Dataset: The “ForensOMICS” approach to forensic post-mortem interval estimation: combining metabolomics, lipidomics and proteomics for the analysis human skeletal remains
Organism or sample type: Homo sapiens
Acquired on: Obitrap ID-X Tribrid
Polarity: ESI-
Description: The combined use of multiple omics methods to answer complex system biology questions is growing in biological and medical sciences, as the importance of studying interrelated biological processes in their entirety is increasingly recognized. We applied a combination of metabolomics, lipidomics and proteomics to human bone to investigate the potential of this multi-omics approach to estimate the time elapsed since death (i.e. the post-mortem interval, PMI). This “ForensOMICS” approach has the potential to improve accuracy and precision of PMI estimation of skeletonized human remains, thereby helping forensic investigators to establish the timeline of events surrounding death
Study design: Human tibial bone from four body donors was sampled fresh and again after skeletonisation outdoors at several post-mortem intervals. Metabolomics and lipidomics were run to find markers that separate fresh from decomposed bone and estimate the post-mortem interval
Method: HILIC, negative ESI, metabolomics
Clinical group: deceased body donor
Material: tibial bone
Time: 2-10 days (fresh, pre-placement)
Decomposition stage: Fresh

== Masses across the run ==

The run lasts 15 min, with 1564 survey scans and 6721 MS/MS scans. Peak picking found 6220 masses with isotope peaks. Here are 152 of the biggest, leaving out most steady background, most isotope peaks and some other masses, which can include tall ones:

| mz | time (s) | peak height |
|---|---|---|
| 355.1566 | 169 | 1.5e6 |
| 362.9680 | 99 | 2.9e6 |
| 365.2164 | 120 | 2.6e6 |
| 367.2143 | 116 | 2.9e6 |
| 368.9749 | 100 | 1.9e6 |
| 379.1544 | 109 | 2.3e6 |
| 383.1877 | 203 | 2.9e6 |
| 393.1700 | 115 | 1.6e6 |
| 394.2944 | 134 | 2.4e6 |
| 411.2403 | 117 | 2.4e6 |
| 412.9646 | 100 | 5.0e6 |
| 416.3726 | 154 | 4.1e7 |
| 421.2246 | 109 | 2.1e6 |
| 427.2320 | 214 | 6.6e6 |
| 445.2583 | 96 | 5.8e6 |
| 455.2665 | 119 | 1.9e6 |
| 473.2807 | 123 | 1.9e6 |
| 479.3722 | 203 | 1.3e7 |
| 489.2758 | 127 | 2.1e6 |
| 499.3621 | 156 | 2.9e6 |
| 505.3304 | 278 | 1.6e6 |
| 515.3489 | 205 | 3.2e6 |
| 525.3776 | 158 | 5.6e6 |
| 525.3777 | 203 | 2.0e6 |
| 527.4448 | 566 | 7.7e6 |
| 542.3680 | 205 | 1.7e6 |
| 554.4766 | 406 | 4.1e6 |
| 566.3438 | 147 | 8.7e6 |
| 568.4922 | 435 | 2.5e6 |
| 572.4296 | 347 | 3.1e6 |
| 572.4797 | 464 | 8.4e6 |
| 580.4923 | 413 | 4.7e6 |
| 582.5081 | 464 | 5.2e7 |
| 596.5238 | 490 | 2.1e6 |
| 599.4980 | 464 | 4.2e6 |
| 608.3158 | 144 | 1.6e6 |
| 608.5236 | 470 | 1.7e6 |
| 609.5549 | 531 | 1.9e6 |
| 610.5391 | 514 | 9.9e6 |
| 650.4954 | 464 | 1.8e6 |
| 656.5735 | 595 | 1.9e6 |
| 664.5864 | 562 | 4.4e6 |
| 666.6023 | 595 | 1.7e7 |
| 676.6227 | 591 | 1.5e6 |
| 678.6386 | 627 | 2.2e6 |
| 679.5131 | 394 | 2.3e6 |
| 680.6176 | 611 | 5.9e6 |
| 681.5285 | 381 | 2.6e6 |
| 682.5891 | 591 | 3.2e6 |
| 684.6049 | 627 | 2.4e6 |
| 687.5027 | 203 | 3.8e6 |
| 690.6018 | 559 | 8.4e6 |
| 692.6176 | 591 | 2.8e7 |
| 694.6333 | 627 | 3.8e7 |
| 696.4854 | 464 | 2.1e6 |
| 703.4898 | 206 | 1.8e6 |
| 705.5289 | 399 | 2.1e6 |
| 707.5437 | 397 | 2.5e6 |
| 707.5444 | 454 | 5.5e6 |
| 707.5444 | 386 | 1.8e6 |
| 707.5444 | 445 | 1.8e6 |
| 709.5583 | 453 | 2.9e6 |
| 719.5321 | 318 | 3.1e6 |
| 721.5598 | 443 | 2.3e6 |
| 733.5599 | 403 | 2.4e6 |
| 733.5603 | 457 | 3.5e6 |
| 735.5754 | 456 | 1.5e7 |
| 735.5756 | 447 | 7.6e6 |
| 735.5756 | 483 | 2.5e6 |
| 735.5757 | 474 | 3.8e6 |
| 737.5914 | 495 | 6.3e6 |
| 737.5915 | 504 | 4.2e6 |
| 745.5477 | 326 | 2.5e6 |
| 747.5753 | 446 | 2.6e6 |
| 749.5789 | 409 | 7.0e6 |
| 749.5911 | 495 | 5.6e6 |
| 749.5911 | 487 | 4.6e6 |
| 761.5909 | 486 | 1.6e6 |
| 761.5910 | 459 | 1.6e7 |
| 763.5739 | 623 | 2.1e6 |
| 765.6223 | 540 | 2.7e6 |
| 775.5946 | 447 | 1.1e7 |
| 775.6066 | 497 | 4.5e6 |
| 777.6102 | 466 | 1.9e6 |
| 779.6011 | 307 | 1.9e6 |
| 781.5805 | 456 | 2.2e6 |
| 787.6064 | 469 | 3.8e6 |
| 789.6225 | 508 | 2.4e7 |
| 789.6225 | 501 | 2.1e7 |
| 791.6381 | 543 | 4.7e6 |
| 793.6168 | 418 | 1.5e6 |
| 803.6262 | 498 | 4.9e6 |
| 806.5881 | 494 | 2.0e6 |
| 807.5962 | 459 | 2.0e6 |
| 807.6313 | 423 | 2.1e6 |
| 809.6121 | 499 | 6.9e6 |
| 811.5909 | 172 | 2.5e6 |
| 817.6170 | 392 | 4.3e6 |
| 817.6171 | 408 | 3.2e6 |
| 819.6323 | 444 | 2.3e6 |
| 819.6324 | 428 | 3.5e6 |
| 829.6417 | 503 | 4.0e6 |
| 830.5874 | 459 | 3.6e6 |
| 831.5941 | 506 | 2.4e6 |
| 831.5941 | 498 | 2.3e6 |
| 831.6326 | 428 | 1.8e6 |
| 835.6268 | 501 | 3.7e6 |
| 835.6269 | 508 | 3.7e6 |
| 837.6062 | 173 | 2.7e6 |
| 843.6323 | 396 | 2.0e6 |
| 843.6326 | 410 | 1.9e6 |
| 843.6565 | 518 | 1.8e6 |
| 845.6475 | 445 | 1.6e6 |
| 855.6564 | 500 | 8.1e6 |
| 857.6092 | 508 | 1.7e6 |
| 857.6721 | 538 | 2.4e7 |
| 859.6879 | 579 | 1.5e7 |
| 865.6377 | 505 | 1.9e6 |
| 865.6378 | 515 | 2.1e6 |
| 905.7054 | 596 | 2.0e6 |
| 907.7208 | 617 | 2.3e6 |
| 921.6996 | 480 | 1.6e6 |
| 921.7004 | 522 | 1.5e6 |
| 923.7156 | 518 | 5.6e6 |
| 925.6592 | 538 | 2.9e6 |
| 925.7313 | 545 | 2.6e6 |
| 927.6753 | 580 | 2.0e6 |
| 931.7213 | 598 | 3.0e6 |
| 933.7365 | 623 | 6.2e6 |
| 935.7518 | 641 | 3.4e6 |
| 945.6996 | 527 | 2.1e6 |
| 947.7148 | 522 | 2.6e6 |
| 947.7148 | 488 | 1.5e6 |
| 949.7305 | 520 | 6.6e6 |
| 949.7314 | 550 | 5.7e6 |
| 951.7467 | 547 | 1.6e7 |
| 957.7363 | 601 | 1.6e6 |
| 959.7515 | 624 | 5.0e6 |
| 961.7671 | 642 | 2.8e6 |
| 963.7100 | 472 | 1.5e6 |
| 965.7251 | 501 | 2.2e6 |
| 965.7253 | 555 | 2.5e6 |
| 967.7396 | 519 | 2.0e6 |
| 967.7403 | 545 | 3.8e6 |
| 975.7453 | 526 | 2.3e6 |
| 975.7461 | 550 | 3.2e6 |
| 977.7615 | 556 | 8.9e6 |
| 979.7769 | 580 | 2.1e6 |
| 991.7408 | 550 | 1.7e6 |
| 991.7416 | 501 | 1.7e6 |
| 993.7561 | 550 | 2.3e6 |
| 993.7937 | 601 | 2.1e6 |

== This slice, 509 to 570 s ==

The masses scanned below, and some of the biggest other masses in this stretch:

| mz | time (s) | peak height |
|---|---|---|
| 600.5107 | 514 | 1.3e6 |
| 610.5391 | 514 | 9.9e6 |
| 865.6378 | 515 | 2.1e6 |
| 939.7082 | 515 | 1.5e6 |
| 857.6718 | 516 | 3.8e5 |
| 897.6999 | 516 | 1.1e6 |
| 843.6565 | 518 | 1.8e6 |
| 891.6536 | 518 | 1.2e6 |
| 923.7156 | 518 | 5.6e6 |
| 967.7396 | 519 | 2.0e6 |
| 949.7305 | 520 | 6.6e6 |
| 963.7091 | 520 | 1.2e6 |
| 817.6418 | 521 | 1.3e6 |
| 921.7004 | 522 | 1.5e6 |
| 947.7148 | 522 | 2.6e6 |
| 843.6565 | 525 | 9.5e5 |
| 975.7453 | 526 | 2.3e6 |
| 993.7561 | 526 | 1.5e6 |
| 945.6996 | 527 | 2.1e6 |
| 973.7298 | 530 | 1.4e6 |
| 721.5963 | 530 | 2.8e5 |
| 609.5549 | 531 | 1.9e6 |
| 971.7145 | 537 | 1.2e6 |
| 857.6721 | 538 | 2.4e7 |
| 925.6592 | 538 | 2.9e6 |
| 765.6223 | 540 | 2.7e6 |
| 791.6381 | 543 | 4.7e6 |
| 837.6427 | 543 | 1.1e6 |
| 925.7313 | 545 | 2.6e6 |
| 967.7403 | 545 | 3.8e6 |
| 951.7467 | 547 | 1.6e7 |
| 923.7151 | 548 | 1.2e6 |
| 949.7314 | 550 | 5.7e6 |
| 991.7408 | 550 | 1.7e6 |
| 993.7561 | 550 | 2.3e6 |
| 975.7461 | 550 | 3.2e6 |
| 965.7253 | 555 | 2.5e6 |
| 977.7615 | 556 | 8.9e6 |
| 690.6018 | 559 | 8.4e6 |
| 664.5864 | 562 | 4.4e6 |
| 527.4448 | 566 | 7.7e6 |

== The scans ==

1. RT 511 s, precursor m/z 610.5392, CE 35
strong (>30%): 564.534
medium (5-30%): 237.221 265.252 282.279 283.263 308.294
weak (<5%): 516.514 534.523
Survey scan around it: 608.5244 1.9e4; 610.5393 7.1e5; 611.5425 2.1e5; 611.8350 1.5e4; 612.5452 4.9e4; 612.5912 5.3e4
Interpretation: Ion formula C37H72NO5-; adduct and structure open. Likely class: Sphingolipids.
Assigned peaks:
  m/z 237.221 C16H29O-
  m/z 265.252 C18H33O-
  m/z 282.279 C18H36NO-
  m/z 283.263 C18H35O2-
  m/z 308.294 C20H38NO-
  m/z 516.514 C35H66NO-
  m/z 534.523 C35H68NO2-
  m/z 564.534 C36H70NO3-

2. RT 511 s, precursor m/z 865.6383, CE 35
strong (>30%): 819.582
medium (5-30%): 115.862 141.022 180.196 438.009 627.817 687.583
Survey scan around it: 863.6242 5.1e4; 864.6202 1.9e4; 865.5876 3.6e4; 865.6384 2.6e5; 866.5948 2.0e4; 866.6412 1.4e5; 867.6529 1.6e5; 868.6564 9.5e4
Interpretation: Ion formula C47H91N2NaO8P-; adduct and structure open. This ion alone may not settle the call.
Assigned peaks:
  m/z 819.582 C46H85NaO8P-

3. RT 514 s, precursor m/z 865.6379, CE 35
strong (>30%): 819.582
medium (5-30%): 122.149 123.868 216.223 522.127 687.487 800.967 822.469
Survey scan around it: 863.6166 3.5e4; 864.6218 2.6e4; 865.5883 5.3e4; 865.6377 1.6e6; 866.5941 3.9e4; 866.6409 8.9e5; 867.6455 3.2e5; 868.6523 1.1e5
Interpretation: Ion formula C47H91N2NaO8P-; adduct and structure open. This ion alone may not settle the call.
Assigned peaks:
  m/z 819.582 C46H85NaO8P-

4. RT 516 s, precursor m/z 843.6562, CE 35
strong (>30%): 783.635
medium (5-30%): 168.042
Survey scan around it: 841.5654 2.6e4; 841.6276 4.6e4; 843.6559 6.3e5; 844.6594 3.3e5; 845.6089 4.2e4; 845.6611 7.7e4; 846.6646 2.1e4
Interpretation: Lipid SM 41:2;O2 (C46H91N2O6P, [M+HCOO]-); chains and positions are not fixed.
Assigned peaks:
  m/z 168.042 C4H11NO4P-
  m/z 783.635 C45H88N2O6P-

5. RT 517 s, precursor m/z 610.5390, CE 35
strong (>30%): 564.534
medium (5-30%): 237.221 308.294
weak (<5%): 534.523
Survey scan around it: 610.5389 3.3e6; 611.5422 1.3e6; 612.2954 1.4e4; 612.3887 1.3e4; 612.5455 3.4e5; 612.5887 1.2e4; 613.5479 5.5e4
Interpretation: Ion formula C37H72NO5-; adduct and structure open. Likely class: Sphingolipids.
Assigned peaks:
  m/z 237.221 C16H29O-
  m/z 308.294 C20H38NO-
  m/z 534.523 C35H68NO2-
  m/z 564.534 C36H70NO3-

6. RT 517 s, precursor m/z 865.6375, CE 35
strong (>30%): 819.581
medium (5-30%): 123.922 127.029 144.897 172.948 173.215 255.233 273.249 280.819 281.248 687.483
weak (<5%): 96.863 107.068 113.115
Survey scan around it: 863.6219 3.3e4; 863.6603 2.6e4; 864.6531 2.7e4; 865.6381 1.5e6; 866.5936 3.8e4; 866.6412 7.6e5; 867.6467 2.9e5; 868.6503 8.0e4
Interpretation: Ion formula C47H91N2NaO8P-; adduct and structure open. This ion alone may not settle the call.
Assigned peaks:
  m/z 255.233 C16H31O2-
  m/z 281.248 C18H33O2-
  m/z 819.581 C46H85NaO8P-

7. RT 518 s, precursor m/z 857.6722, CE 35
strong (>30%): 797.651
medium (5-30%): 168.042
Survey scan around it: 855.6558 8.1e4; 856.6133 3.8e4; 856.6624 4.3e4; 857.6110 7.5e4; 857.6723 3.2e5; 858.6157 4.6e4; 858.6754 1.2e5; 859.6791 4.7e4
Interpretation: SM 42:2;O2, C47H93N2O6P, [M+HCOO]-; sphingomyelin by its class-specific fragments.
Assigned peaks:
  m/z 168.042 C4H11NO4P-
  m/z 797.651 C46H90N2O6P-

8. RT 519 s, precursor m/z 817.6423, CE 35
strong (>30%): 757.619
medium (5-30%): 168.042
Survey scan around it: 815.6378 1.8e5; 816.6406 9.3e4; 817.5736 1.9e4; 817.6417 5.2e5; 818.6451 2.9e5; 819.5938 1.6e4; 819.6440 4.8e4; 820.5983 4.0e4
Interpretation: Lipid SM 39:1;O2 (C44H89N2O6P, [M+HCOO]-); chains and positions are not fixed.
Assigned peaks:
  m/z 168.042 C4H11NO4P-
  m/z 757.619 C43H86N2O6P-

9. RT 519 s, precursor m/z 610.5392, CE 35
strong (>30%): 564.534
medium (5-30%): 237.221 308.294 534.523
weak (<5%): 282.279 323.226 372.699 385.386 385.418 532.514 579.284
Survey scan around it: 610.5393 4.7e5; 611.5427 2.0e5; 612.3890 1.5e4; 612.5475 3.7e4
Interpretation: Ion formula C37H72NO5-; adduct and structure open. Likely class: Sphingolipids.
Assigned peaks:
  m/z 237.221 C16H29O-
  m/z 282.279 C18H36NO-
  m/z 308.294 C20H38NO-
  m/z 534.523 C35H68NO2-
  m/z 564.534 C36H70NO3-

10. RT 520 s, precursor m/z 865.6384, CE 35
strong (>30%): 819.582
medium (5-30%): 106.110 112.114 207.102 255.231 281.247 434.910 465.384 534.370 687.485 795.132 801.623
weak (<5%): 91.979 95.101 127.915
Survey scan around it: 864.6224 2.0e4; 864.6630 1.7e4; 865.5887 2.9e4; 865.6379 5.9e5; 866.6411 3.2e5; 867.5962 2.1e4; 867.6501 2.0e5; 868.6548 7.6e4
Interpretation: Ion formula C47H91N2NaO8P-; adduct and structure open. This ion alone may not settle the call.
Assigned peaks:
  m/z 112.114 C7H14N-
  m/z 255.231 C16H31O2-
  m/z 801.623 C46H87N2NaO5P-
  m/z 819.582 C46H85NaO8P-

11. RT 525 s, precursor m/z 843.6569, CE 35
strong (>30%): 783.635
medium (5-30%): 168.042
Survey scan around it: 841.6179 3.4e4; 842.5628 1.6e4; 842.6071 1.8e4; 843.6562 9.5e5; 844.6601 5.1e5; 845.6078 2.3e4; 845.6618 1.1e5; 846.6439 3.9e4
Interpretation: Lipid SM 41:2;O2 (C46H91N2O6P, [M+HCOO]-); chains and positions are not fixed.
Assigned peaks:
  m/z 168.042 C4H11NO4P-
  m/z 783.635 C45H88N2O6P-

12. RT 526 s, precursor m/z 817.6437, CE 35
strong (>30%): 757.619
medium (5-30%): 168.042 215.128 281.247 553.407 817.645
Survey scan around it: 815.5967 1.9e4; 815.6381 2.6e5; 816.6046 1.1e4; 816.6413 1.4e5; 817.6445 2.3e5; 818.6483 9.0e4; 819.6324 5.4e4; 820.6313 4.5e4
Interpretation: [M+HCOO]- of SM 39:1;O2, C44H89N2O6P (rule-based lipid annotation). Only the total of carbons and double bonds is known.
Assigned peaks:
  m/z 168.042 C4H11NO4P-
  m/z 215.128 C11H19O4-
  m/z 281.247 C18H33O2-
  m/z 757.619 C43H86N2O6P-
  m/z 817.645 C45H90N2O8P- precursor

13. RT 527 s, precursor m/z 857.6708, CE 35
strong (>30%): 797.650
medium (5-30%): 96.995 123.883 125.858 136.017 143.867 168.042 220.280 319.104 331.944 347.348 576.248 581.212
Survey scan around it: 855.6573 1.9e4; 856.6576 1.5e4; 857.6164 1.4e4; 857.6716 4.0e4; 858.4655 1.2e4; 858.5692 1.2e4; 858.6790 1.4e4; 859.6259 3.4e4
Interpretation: Lipid: SM 42:2;O2 (C47H93N2O6P, [M+HCOO]-).
Assigned peaks:
  m/z 136.017 C3H7NO3P-
  m/z 168.042 C4H11NO4P-
  m/z 797.650 C46H90N2O6P-

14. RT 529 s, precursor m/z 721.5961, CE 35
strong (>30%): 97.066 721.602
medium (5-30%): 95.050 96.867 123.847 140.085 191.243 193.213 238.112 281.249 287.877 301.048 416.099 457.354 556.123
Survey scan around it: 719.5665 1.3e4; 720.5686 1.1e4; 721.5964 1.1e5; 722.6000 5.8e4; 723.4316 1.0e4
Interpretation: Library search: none. Ranked ion formulas (unconfirmed): C44H81O7- 0.39.

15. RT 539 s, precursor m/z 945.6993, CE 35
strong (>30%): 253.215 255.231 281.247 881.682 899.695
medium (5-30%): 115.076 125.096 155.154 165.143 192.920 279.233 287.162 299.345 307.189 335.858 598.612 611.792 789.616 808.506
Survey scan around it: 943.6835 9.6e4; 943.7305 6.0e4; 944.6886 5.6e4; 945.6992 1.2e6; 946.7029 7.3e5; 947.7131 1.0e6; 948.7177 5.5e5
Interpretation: Best ion formula, uncertain: C56H97O11-.
Assigned peaks:
  m/z 115.076 C6H11O2-
  m/z 125.096 C8H13O-
  m/z 253.215 C16H29O2-
  m/z 255.231 C16H31O2-
  m/z 279.233 C18H31O2-
  m/z 281.247 C18H33O2-
  m/z 287.162 C18H23O3-
  m/z 307.189 C18H27O4-
  m/z 789.616 C48H85O8-
  m/z 881.682 C55H93O8-
  m/z 899.695 C55H95O9-

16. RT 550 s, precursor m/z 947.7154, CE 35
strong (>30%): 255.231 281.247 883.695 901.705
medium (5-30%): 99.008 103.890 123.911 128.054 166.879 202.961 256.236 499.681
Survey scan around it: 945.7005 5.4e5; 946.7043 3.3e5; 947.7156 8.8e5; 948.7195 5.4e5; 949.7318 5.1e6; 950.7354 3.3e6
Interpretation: Ion formula C56H99O11-; adduct and structure open.
Assigned peaks:
  m/z 99.008 C4H3O3-
  m/z 255.231 C16H31O2-
  m/z 281.247 C18H33O2-
  m/z 883.695 C55H95O8-
  m/z 901.705 C55H97O9-

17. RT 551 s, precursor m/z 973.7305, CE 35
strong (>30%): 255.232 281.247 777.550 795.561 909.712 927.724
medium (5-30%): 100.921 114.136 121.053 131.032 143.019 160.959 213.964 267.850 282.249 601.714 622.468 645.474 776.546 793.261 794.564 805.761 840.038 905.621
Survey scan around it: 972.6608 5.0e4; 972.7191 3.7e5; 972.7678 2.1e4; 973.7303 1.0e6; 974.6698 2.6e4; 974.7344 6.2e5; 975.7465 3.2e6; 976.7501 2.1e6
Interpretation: Ion formula C58H101O11-; adduct and structure open.
Assigned peaks:
  m/z 255.232 C16H31O2-
  m/z 281.247 C18H33O2-
  m/z 645.474 C39H65O7-
  m/z 777.550 C45H77O10-
  m/z 795.561 C45H79O11-
  m/z 909.712 C57H97O8-
  m/z 927.724 C57H99O9-

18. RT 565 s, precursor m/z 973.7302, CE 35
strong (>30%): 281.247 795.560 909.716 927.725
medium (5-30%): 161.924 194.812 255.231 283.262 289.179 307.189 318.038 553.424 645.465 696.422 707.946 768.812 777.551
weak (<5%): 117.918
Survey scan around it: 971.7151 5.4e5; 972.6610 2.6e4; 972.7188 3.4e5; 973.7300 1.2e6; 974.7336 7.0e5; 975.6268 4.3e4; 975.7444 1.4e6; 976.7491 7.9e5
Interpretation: Ion formula C58H101O11-; adduct and structure open.
Assigned peaks:
  m/z 255.231 C16H31O2-
  m/z 281.247 C18H33O2-
  m/z 283.262 C18H35O2-
  m/z 289.179 C18H25O3-
  m/z 307.189 C18H27O4-
  m/z 645.465 C39H65O7-
  m/z 777.551 C45H77O10-
  m/z 795.560 C45H79O11-
  m/z 909.716 C57H97O8-
  m/z 927.725 C57H99O9-

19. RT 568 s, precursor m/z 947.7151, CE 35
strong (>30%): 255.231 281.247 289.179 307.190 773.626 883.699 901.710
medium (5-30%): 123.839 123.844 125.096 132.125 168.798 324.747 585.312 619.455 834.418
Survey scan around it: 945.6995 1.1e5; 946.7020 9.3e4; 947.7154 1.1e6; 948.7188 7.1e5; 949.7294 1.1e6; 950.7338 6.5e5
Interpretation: Ion formula C56H99O11-; adduct and structure open.
Assigned peaks:
  m/z 125.096 C8H13O-
  m/z 255.231 C16H31O2-
  m/z 281.247 C18H33O2-
  m/z 289.179 C18H25O3-
  m/z 307.190 C18H27O4-
  m/z 619.455 C37H63O7-
  m/z 773.626 C48H85O7-
  m/z 883.699 C55H95O8-
  m/z 901.710 C55H97O9-

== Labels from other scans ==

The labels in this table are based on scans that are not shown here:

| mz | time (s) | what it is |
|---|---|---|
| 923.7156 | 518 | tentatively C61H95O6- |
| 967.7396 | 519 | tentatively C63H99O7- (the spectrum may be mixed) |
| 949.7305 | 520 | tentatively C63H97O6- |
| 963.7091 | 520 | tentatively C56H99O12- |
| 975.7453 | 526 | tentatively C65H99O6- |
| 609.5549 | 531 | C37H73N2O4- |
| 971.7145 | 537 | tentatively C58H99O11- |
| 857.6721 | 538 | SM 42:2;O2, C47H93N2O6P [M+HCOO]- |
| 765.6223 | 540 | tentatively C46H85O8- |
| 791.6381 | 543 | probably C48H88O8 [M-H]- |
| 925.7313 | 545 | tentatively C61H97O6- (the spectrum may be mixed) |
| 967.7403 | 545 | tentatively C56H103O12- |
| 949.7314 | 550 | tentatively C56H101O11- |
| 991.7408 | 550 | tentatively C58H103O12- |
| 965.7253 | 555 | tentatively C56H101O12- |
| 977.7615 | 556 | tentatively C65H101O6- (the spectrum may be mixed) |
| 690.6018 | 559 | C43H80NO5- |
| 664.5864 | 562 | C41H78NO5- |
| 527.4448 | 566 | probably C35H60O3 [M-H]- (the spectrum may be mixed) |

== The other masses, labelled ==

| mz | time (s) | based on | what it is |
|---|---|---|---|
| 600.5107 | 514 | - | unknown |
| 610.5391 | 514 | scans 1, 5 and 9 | C37H72NO5- |
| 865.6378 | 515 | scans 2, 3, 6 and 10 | probably C47H91N2NaO8P- |
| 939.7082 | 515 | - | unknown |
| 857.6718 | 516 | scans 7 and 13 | SM 42:2;O2, C47H93N2O6P [M+HCOO]- |
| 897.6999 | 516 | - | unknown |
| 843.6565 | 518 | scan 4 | SM 41:2;O2, C46H91N2O6P [M+HCOO]- |
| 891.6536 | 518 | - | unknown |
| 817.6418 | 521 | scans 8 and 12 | SM 39:1;O2, C44H89N2O6P [M+HCOO]- |
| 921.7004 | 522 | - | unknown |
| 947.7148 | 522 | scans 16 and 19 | C56H99O11- |
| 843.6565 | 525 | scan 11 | SM 41:2;O2, C46H91N2O6P [M+HCOO]- |
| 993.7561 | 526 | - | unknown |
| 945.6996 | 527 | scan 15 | tentatively C56H97O11- |
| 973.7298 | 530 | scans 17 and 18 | C58H101O11- |
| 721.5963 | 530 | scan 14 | unknown |
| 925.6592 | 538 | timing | probably [M+HCOO+HCOONa]- of the molecule that gives 857.6721 (SM 42:2;O2) |
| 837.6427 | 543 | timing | probably [M+HCOO]- of the molecule that gives 791.6381 (C48H88O8) |
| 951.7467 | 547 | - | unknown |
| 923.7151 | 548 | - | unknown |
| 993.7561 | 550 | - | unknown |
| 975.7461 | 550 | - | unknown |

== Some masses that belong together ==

- At 538 s, 2 masses probably come from one molecule, SM 42:2;O2 (C47H93N2O6P): 857.6721 [M+HCOO]- and 925.6592 [M+HCOO+HCOONa]-.
- At 543 s, 2 masses probably come from one molecule, C48H88O8: 791.6381 [M-H]- and 837.6427 [M+HCOO]-.